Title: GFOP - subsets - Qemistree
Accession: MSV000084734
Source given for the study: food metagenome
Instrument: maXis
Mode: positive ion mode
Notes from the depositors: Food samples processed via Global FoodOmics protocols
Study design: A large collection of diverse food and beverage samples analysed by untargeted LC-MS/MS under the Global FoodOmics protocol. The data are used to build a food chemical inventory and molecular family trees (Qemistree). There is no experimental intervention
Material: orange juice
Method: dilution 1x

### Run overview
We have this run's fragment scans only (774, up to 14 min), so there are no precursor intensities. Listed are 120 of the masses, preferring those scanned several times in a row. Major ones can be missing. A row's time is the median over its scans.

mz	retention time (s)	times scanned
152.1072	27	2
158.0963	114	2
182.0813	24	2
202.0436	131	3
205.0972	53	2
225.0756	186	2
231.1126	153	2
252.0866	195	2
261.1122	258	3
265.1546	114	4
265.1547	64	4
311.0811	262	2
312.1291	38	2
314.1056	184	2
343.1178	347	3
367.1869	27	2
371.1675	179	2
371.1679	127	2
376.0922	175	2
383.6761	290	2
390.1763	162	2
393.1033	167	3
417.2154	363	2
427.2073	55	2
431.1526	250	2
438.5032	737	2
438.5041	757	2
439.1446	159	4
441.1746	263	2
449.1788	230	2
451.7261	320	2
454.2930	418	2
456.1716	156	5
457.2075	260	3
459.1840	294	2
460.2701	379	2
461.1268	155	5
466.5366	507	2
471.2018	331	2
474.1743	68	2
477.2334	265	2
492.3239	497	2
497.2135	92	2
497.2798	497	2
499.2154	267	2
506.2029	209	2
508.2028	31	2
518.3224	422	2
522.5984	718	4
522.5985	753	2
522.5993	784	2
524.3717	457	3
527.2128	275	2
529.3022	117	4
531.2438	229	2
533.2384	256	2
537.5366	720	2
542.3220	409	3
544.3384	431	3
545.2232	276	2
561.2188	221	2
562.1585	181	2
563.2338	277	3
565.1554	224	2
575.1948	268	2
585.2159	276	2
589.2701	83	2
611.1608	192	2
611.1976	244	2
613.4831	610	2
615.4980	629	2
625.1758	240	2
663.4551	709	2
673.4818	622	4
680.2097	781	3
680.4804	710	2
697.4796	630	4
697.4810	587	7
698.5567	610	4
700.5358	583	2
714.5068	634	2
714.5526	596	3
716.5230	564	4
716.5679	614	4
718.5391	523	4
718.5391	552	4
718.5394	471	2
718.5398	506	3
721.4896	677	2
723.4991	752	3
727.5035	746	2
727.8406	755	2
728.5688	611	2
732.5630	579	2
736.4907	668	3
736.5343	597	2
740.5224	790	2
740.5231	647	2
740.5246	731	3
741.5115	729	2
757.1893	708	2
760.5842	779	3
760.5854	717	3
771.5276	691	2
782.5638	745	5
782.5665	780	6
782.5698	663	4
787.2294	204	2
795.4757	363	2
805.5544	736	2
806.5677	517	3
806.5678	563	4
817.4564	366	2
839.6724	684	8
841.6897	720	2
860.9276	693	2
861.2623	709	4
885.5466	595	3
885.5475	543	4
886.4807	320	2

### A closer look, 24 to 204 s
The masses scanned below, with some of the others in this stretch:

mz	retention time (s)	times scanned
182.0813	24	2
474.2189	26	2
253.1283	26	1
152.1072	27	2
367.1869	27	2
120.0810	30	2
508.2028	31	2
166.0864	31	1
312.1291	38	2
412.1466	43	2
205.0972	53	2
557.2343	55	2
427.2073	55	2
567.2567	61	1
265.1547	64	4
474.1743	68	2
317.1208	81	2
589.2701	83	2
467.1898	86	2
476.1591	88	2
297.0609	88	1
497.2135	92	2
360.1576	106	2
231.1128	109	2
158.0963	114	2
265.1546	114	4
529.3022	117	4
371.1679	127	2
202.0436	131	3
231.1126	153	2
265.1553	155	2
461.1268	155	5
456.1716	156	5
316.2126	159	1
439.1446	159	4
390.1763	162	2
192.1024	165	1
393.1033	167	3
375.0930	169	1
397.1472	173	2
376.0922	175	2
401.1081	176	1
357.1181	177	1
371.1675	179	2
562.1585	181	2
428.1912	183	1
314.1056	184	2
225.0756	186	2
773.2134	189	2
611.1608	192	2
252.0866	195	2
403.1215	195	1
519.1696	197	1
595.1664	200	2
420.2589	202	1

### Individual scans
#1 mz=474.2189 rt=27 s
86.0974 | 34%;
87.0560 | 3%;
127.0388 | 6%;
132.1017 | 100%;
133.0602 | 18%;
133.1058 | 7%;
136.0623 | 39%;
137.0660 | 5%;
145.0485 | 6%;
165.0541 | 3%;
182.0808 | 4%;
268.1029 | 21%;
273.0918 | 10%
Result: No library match. No confident formula. Small ions: 132.1017 C6H14NO2+, 127.0388 C6H7O3+.

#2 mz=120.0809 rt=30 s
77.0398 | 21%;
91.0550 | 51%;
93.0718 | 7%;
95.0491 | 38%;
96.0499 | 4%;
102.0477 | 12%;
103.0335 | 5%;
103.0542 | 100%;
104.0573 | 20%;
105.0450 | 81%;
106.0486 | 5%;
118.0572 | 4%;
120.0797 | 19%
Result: Composition C8H10N+; not identified further. A better scan would help confirm this.

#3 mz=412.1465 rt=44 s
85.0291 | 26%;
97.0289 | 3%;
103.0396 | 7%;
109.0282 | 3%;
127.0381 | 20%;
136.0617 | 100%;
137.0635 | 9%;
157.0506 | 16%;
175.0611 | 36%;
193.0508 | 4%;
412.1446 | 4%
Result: Best ion formula, uncertain: C16H22N5O8+.
Fragment ions:
- 412.1446: precursor
- 136.0617: C5H6N5+
- 127.0381: C6H7O3+
- 103.0396: C4H7O3+
- 85.0291: C4H5O2+

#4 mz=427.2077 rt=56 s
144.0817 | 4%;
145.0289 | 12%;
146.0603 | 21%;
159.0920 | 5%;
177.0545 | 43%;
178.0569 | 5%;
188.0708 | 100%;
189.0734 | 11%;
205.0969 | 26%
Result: Likely formula C20H30N2O8 ([M+H]+, ion C20H31N2O8+). Class: Cinnamic acids and derivatives. A better scan would help confirm this.
Fragment ions:
- 205.0969: C11H13N2O2+
- 188.0708: C11H10NO2+
- 177.0545: C10H9O3+
- 159.0920: C10H11N2+
- 146.0603: C9H8NO+
- 145.0289: C9H5O2+
- 144.0817: C10H10N+
Chance of each structure for C20H30N2O8 [M+H]+:
- COc1cc(C=CC(=O)NCCCCNCC(=O)C(O)C(O)C(O)CO)ccc1O (in silico) 0.18
- something else 0.82

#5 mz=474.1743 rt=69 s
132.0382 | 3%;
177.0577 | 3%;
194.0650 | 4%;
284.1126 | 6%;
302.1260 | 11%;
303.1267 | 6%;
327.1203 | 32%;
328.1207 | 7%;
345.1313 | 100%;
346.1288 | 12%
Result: [M+H]+ of C20H23N7O7, probably Folinic acid, Nc1nc(=O)c2c([nH]1)NCC(CNc1ccc(C(=O)NC(CCC(=O)O)C(=O)O)cc1)N2C=O. Class: Carboxylic acids and derivatives.
Fragment ions:
- 345.1313: C15H17N6O4+ (C5H7NO3 lost)
- 327.1203: C15H15N6O3+ (piece *C(=O)c1ccc(NCC2CNc3[nH]c(N)nc(=O)c3N2C=O)cc1)
- 284.1126: C13H18NO6+ (C7H6N6O lost)
Chance of each structure for C20H23N7O7 [M+H]+:
- Folinic acid, Nc1nc(=O)c2c([nH]1)NCC(CNc1ccc(C(=O)NC(CCC(=O)O)C(=O)O)cc1)N2C=O 0.74
- CN1C(=O)c2nc(N)nc(=O)n2CC1CNc1ccc(C(=O)NC(CCC(=O)O)C(=O)O)cc1 0.05
- 10-Formyltetrahydrofolate, Nc1nc2c(c(=O)[nH]1)NC(CN(C=O)c1ccc(C(=O)NC(CCC(=O)O)C(=O)O)cc1)CN2 0.03
- something else 0.18

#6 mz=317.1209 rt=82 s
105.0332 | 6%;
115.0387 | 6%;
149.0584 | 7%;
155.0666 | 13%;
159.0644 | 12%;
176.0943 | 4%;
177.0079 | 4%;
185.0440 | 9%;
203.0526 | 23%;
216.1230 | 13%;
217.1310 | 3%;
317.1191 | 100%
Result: Best ion formula, uncertain: C12H22NaO8+. The call may need more than this one scan.

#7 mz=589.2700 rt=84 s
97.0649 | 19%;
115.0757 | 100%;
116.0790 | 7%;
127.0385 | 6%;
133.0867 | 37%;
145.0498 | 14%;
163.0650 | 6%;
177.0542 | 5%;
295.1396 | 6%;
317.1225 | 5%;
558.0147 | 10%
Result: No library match. No confident formula. Small ions: 145.0498 C6H9O4+, 115.0757 C6H11O2+, 97.0649 C6H9O+.

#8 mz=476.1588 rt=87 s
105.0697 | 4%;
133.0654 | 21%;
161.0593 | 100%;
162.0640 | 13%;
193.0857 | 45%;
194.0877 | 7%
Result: Best ion formula, uncertain: C20H30NO10S+.
Fragment ions:
- 193.0857: C11H13O3+
- 161.0593: C10H9O2+
- 133.0654: C9H9O+
- 105.0697: C8H9+

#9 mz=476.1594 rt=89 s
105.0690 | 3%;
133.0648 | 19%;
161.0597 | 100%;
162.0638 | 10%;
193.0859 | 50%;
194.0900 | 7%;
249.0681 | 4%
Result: Best ion formula, uncertain: C20H30NO10S+.
Fragment ions:
- 193.0859: C11H13O3+
- 161.0597: C10H9O2+
- 133.0648: C9H9O+

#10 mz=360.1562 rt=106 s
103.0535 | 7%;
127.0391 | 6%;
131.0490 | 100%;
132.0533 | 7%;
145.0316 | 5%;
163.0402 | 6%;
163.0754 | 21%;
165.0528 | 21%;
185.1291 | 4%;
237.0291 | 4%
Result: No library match. Formula candidates: C18H22N3O5+, score 0.39. Small ions: 127.0391 C6H7O3+.

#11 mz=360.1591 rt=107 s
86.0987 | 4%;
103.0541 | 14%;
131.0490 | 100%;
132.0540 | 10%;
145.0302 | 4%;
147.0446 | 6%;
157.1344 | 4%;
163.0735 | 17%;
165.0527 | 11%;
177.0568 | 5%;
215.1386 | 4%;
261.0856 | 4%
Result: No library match. Formula candidates: C15H26N3O5S+, score 0.51. If right, neutral C15H25N3O5S, [M+H]+. Under C15H26N3O5S+: assigned product ions: 147.0446 C9H7O2+, 131.0490 C9H7O+, 103.0541 C8H7+.

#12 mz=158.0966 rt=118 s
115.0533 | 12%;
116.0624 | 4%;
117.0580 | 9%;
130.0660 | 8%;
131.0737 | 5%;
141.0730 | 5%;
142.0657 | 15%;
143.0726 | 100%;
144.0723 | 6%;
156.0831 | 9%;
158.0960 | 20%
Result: Likely formula C11H11N ([M+H]+, ion C11H12N+).
Fragment ions:
- 158.0960: precursor
- 143.0726: C10H9N+•
- 142.0657: C10H8N+ (CH4 lost)
- 130.0660: C9H8N+ (C2H4 lost)
- 115.0533: C9H7+ (C2H5N lost)

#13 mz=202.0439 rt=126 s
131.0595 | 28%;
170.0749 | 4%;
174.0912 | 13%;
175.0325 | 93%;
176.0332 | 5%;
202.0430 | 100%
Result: Best ion formula, uncertain: C10H8N3S+. The call may need more than this one scan.
Fragment ions:
- 202.0430: precursor
- 175.0325: C9H7N2S+ (HCN lost)
- 131.0595: C8H7N2+ (C2HNS lost)
Chance of each structure:
- Thiabendazole, c1ccc2[nH]c(-c3cscn3)nc2c1 as [M+H]+ 0.51
- 4-(3H-benzimidazol-1-ium-1-yl)-1,3-thiazole, c1ccc2c(c1)[nH]c[n+]2-c1cscn1 as [M+H]+ 0.05
- something else 0.44

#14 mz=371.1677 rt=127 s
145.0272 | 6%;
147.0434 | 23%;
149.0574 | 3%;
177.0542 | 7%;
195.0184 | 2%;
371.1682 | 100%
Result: Best ion formula, uncertain: C16H28NaO8+.
Fragment ions:
- 371.1682: precursor
- 177.0542: C10H9O3+
- 149.0574: C7H10NaO2+
- 147.0434: C9H7O2+

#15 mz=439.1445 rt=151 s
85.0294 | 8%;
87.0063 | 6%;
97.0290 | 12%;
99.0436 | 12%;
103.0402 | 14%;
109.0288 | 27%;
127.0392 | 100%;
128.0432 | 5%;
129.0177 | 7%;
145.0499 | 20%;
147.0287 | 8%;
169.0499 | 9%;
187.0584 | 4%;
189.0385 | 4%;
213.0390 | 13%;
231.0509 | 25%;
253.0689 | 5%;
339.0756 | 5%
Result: Likely formula C17H26O13 ([M+H]+, ion C17H27O13+). Class: Saccharolipids.
Fragment ions:
- 231.0509: C9H11O7+
- 213.0390: C9H9O6+
- 169.0499: C8H9O4+
- 147.0287: C5H7O5+
- 145.0499: C6H9O4+
- 129.0177: C5H5O4+
- 127.0392: C6H7O3+
- 109.0288: C6H5O2+
- 99.0436: C5H7O2+
- 97.0290: C5H5O2+
- 85.0294: C4H5O2+

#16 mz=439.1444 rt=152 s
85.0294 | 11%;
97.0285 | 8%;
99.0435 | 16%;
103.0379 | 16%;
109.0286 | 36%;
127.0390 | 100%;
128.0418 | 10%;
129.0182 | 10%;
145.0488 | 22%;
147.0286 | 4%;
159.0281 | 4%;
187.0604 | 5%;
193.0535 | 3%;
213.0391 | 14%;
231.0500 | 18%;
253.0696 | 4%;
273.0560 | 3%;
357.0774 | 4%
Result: Likely formula C17H26O13 ([M+H]+, ion C17H27O13+). Class: Saccharolipids.
Fragment ions:
- 231.0500: C9H11O7+
- 213.0391: C9H9O6+
- 187.0604: C8H11O5+
- 159.0281: C6H7O5+
- 145.0488: C6H9O4+
- 129.0182: C5H5O4+
- 127.0390: C6H7O3+
- 109.0286: C6H5O2+
- 99.0435: C5H7O2+
- 97.0285: C5H5O2+

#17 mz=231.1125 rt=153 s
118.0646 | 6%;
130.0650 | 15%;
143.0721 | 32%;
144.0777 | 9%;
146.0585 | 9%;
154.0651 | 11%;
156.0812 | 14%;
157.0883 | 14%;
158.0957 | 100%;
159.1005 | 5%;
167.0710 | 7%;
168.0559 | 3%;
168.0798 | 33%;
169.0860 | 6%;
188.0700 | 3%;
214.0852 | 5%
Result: [M+H]+ of C13H14N2O2, probably Tetrahydroharman-3-carboxylic acid, CC1NC(C(=O)O)Cc2c1[nH]c1ccccc21. Class: Harmala alkaloids.
Fragment ions:
- 168.0798: C12H10N+ (CH5NO2 lost)
- 158.0957: C11H12N+ (C2H3NO2 lost)
- 157.0883: C11H11N+•
- 156.0812: C11H10N+ (C2H5NO2 lost)
- 154.0651: C11H8N+ (C2H7NO2 lost)
- 143.0721: C10H9N+•
- 130.0650: C9H8N+ indolylmethyl (quinolinium)
- 118.0646: C8H8N+ (C5H7NO2 lost)
Chance of each structure for C13H14N2O2 [M+H]+:
- Tetrahydroharman-3-carboxylic acid, CC1NC(C(=O)O)Cc2c1[nH]c1ccccc21 0.73
- CC1c2c([nH]c3ccccc23)CNC1C(=O)O 0.04
- something else 0.23

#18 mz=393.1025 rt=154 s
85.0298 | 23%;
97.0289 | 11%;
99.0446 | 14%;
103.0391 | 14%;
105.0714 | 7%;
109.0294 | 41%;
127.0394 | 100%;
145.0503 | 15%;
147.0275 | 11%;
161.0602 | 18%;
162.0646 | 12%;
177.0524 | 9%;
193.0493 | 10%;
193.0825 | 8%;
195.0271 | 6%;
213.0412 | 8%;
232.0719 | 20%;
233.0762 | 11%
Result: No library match. No confident formula. Small ions: 127.0394 C6H7O3+, 103.0391 C4H7O3+, 99.0446 C5H7O2+, 97.0289 C5H5O2+.

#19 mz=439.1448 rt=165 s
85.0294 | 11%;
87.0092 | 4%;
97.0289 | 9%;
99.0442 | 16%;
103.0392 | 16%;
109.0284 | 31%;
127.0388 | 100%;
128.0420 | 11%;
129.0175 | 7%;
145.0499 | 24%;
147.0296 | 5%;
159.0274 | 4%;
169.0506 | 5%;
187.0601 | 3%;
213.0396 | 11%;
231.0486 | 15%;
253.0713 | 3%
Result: Likely formula C17H26O13 ([M+H]+, ion C17H27O13+). Class: Saccharolipids.
Fragment ions:
- 213.0396: C9H9O6+
- 147.0296: C5H7O5+
- 145.0499: C6H9O4+
- 129.0175: C5H5O4+
- 127.0388: C6H7O3+
- 109.0284: C6H5O2+
- 103.0392: C4H7O3+
- 99.0442: C5H7O2+
- 97.0289: C5H5O2+
- 85.0294: C4H5O2+

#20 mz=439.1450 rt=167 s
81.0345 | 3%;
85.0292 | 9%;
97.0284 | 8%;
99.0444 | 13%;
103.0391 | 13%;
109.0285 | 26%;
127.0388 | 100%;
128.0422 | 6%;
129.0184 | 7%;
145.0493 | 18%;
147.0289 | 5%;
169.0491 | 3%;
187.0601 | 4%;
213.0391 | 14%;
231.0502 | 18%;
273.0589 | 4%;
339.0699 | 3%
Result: Likely formula C17H26O13 ([M+H]+, ion C17H27O13+). Class: Saccharolipids.
Fragment ions:
- 231.0502: C9H11O7+
- 213.0391: C9H9O6+
- 187.0601: C8H11O5+
- 147.0289: C5H7O5+
- 145.0493: C6H9O4+
- 129.0184: C5H5O4+
- 127.0388: C6H7O3+
- 109.0285: C6H5O2+
- 103.0391: C4H7O3+
- 99.0444: C5H7O2+
- 97.0284: C5H5O2+
- 85.0292: C4H5O2+

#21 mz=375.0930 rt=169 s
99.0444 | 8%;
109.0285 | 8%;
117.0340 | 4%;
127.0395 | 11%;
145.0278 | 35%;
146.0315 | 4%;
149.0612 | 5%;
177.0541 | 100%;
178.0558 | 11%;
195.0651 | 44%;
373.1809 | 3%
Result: Best ion formula, uncertain: C15H19O11+. This ion alone may not settle the call.
Fragment ions:
- 195.0651: C10H11O4+ (C5H8O7 lost)
- 177.0541: C10H9O3+ (C5H10O8 lost)
- 145.0278: C9H5O2+
- 127.0395: C6H7O3+
- 109.0285: C6H5O2+
- 99.0444: C5H7O2+

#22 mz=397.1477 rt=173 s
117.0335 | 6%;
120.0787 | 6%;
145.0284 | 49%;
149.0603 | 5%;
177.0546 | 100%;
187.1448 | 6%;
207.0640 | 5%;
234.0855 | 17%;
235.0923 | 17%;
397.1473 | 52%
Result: Likely formula C17H26O9 ([M+Na]+, ion C17H26NaO9+). A better scan would help confirm this.
Fragment ions:
- 397.1473: precursor
- 234.0855: C11H15NaO4+•
- 177.0546: C10H9O3+
- 149.0603: C9H9O2+
- 145.0284: C9H5O2+
- 117.0335: C8H5O+
Chance of each structure for C17H26O9 [M+Na]+:
- Dihydrosyringin, COc1cc(CCCO)cc(OC)c1OC1OC(CO)C(O)C(O)C1O 0.38
- something else 0.62

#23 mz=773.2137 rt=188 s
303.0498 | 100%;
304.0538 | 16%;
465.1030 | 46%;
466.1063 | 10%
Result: [M+H]+ of C33H40O21; a weak lead is CC1OC(OCC2OC(Oc3cc(O)c4c(=O)c(OC5OC(CO)C(O)C(O)C5O)c(-c5ccc(O)c(O)c5)oc4c3)C(O)C(O)C2O)C(O)C(O)C1O or something close to it.
Fragment ions:
- 465.1030: C21H21O12+
- 303.0498: C15H11O7+

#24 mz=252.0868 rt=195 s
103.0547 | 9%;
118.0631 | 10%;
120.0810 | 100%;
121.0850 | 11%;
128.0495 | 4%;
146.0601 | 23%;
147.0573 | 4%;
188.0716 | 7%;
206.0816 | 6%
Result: Tentatively n-carboxyacetyl-d-phenylalanine, O=C(O)CC(=O)NC(Cc1ccccc1)C(=O)O (C12H13NO5, [M+H]+).
Fragment ions:
- 206.0816: C11H12NO3+ (CH2O2 lost)
- 188.0716: C11H10NO2+ (CH2O2 + H2O lost)
- 146.0601: C9H8NO+ (C3H6O4 lost)
- 120.0810: C8H10N+ (C4H4O5 lost)
- 103.0547: C8H7+ (C4H7NO5 lost)
Chance of each structure for C12H13NO5 [M+H]+:
- n-carboxyacetyl-d-phenylalanine, O=C(O)CC(=O)NC(Cc1ccccc1)C(=O)O 0.52
- something else 0.48

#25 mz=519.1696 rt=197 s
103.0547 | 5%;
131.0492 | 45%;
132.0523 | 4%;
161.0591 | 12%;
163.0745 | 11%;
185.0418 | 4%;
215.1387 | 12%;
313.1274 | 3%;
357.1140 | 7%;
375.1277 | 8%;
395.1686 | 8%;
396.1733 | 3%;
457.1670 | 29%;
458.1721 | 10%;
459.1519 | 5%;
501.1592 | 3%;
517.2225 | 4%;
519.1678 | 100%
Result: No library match. Formula candidates: C27H27N4O5S+, score 0.17. Small ions: 103.0547 C8H7+.

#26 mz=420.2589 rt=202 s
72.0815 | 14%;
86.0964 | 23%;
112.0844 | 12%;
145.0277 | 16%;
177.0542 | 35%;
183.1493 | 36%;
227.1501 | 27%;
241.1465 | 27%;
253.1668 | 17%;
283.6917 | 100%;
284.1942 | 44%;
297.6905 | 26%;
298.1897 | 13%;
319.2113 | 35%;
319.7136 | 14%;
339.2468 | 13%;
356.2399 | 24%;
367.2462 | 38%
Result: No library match. No confident formula. Small ions: 86.0964 C5H12N+, 72.0815 C4H10N+. Commonly read as 86.0964 (leucine or isoleucine immonium), though other structures fit.

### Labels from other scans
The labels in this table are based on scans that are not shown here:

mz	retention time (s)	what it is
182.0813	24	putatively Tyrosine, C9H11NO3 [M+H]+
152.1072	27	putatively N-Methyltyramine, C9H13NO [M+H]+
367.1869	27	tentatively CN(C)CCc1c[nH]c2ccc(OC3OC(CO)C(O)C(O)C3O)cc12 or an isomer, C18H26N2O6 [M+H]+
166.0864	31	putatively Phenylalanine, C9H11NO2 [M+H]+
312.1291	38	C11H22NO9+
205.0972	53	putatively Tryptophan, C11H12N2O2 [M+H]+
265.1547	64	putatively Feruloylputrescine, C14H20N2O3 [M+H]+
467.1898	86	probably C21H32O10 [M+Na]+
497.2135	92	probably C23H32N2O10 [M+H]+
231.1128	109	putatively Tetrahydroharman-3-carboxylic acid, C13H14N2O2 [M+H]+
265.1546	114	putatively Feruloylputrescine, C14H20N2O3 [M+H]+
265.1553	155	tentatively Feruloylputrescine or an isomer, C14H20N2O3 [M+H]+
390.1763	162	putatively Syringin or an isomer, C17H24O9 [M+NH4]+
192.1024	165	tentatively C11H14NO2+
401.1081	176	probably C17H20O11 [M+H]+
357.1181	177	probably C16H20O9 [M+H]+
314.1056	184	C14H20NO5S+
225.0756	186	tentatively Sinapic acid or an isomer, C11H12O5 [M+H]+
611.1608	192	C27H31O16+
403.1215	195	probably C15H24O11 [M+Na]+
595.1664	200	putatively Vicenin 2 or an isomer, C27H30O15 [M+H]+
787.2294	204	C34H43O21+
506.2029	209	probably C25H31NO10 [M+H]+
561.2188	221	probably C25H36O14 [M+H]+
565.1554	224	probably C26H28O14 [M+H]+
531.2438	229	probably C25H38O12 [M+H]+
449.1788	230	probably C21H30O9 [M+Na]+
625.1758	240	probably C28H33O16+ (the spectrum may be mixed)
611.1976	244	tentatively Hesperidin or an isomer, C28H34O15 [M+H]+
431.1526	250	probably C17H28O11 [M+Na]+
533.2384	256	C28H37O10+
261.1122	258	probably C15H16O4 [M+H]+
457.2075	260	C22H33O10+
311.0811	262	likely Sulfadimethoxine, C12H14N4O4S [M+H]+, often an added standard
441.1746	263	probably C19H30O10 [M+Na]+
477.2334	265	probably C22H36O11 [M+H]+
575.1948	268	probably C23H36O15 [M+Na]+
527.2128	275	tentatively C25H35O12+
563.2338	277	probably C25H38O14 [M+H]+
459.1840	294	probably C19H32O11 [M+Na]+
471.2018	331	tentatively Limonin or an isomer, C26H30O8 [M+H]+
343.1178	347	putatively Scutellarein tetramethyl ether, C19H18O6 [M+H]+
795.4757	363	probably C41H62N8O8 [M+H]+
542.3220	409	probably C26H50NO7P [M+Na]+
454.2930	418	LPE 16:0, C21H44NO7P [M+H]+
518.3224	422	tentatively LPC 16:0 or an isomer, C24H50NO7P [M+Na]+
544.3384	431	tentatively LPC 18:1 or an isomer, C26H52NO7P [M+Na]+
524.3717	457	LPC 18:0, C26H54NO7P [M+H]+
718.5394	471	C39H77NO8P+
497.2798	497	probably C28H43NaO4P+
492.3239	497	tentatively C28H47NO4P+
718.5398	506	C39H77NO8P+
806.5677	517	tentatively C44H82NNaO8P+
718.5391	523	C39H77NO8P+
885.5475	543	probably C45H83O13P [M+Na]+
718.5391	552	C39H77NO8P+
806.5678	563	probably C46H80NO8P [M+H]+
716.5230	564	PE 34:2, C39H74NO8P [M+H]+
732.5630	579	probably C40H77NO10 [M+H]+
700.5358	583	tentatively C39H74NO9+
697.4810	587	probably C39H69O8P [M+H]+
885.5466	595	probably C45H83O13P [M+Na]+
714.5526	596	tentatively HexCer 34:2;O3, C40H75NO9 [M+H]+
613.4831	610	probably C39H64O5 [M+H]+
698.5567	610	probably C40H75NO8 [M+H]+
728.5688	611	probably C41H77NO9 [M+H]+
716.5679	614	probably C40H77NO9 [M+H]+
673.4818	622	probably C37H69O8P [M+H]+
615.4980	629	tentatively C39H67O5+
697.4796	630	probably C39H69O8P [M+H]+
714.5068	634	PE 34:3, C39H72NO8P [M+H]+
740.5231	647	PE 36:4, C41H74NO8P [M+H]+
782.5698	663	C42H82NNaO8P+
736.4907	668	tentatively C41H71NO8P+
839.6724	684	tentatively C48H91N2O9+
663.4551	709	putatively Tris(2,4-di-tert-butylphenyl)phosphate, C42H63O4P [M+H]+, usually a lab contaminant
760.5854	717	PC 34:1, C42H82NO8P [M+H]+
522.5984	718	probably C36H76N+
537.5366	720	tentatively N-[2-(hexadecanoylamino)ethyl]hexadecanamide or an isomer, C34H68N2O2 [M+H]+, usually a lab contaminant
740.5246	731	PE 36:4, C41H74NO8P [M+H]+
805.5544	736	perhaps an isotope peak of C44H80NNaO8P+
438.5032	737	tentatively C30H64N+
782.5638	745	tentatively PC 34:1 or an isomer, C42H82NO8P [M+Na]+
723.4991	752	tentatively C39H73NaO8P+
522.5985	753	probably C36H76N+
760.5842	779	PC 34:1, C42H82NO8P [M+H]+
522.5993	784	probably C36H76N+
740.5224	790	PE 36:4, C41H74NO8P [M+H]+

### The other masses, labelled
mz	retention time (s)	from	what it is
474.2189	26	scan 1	unlabelled
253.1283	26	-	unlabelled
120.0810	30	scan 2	probably C8H10N+
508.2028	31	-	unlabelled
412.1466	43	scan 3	tentatively C16H22N5O8+
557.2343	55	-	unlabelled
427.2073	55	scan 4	probably C20H30N2O8 [M+H]+
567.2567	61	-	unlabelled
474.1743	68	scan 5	likely Folinic acid, C20H23N7O7 [M+H]+
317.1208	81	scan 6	tentatively C12H22NaO8+
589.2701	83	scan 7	unlabelled
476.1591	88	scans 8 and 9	tentatively C20H30NO10S+
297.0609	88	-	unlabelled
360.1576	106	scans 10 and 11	unlabelled
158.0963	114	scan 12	probably C11H11N [M+H]+
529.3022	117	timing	probably [2M+H]+ of the molecule that gives 265.1546 (putatively Feruloylputrescine)
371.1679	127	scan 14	tentatively C16H28NaO8+
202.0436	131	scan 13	tentatively C10H8N3S+
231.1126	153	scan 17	likely Tetrahydroharman-3-carboxylic acid, C13H14N2O2 [M+H]+
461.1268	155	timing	probably [M+Na]+ of the molecule that gives 439.1446 (C17H26O13)
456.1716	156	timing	probably [M+NH4]+ of the molecule that gives 439.1446 (C17H26O13)
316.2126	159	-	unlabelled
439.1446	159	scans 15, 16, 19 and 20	probably C17H26O13 [M+H]+
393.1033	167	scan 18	unlabelled
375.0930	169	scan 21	tentatively C15H19O11+
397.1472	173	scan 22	probably C17H26O9 [M+Na]+
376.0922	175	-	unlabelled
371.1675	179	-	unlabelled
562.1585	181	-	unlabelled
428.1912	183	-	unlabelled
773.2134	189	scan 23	tentatively CC1OC(OCC2OC(Oc3cc(O)c4c(=O)c(OC5OC(CO)C(O)C(O)C5O)c(-c5ccc(O)c(O)c5)oc4c3)C(O)C(O)C2O)C(O)C(O)C1O or an isomer, C33H40O21 [M+H]+
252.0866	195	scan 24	tentatively n-carboxyacetyl-d-phenylalanine, C12H13NO5 [M+H]+
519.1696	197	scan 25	unlabelled
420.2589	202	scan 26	unlabelled
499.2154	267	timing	probably [M+Na]+ of the molecule that gives 477.2334 (C22H36O11)
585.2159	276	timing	probably [M+Na]+ of the molecule that gives 563.2338 (C25H38O14)
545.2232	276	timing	probably [M+H-H2O]+ of the molecule that gives 563.2338 (C25H38O14)
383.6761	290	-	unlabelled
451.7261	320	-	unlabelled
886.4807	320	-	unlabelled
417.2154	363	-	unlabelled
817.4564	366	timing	probably [M+Na]+ of the molecule that gives 795.4757 (C41H62N8O8)
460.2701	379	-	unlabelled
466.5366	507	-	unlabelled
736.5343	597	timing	probably [M+Na]+ of the molecule that gives 714.5526 (tentatively HexCer 34:2;O3)
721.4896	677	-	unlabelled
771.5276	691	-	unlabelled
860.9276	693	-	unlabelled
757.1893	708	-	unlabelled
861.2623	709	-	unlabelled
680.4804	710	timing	probably [M+NH4]+ of the molecule that gives 663.4551 (putatively Tris(2,4-di-tert-butylphenyl)phosphate), usually a lab contaminant
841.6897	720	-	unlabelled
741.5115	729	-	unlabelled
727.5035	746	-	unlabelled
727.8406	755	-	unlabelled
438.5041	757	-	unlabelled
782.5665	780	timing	probably [M+Na]+ of the molecule that gives 760.5842 (PC 34:1)
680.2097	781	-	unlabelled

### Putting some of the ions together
- At 114 s, 2 masses probably come from one molecule, putatively Feruloylputrescine (C14H20N2O3): 265.1546 [M+H]+ and 529.3022 [2M+H]+.
- At 159 s, 3 masses probably come from one molecule, C17H26O13: 439.1446 [M+H]+, 461.1268 [M+Na]+ and 456.1716 [M+NH4]+.
- At 265 s, 2 masses probably come from one molecule, C22H36O11: 477.2334 [M+H]+ and 499.2154 [M+Na]+.
- At 277 s, 3 masses probably come from one molecule, C25H38O14: 563.2338 [M+H]+, 585.2159 [M+Na]+ and 545.2232 [M+H-H2O]+.
- At 363 s, 2 masses probably come from one molecule, C41H62N8O8: 795.4757 [M+H]+ and 817.4564 [M+Na]+.
- At 596 s, 2 masses probably come from one molecule, tentatively HexCer 34:2;O3 (C40H75NO9): 714.5526 [M+H]+ and 736.5343 [M+Na]+.
- At 709 s, 2 masses probably come from one molecule, putatively Tris(2,4-di-tert-butylphenyl)phosphate (C42H63O4P), usually a lab contaminant: 663.4551 [M+H]+ and 680.4804 [M+NH4]+.
- At 779 s, 2 masses probably come from one molecule, PC 34:1 (C42H82NO8P): 760.5842 [M+H]+ and 782.5665 [M+Na]+.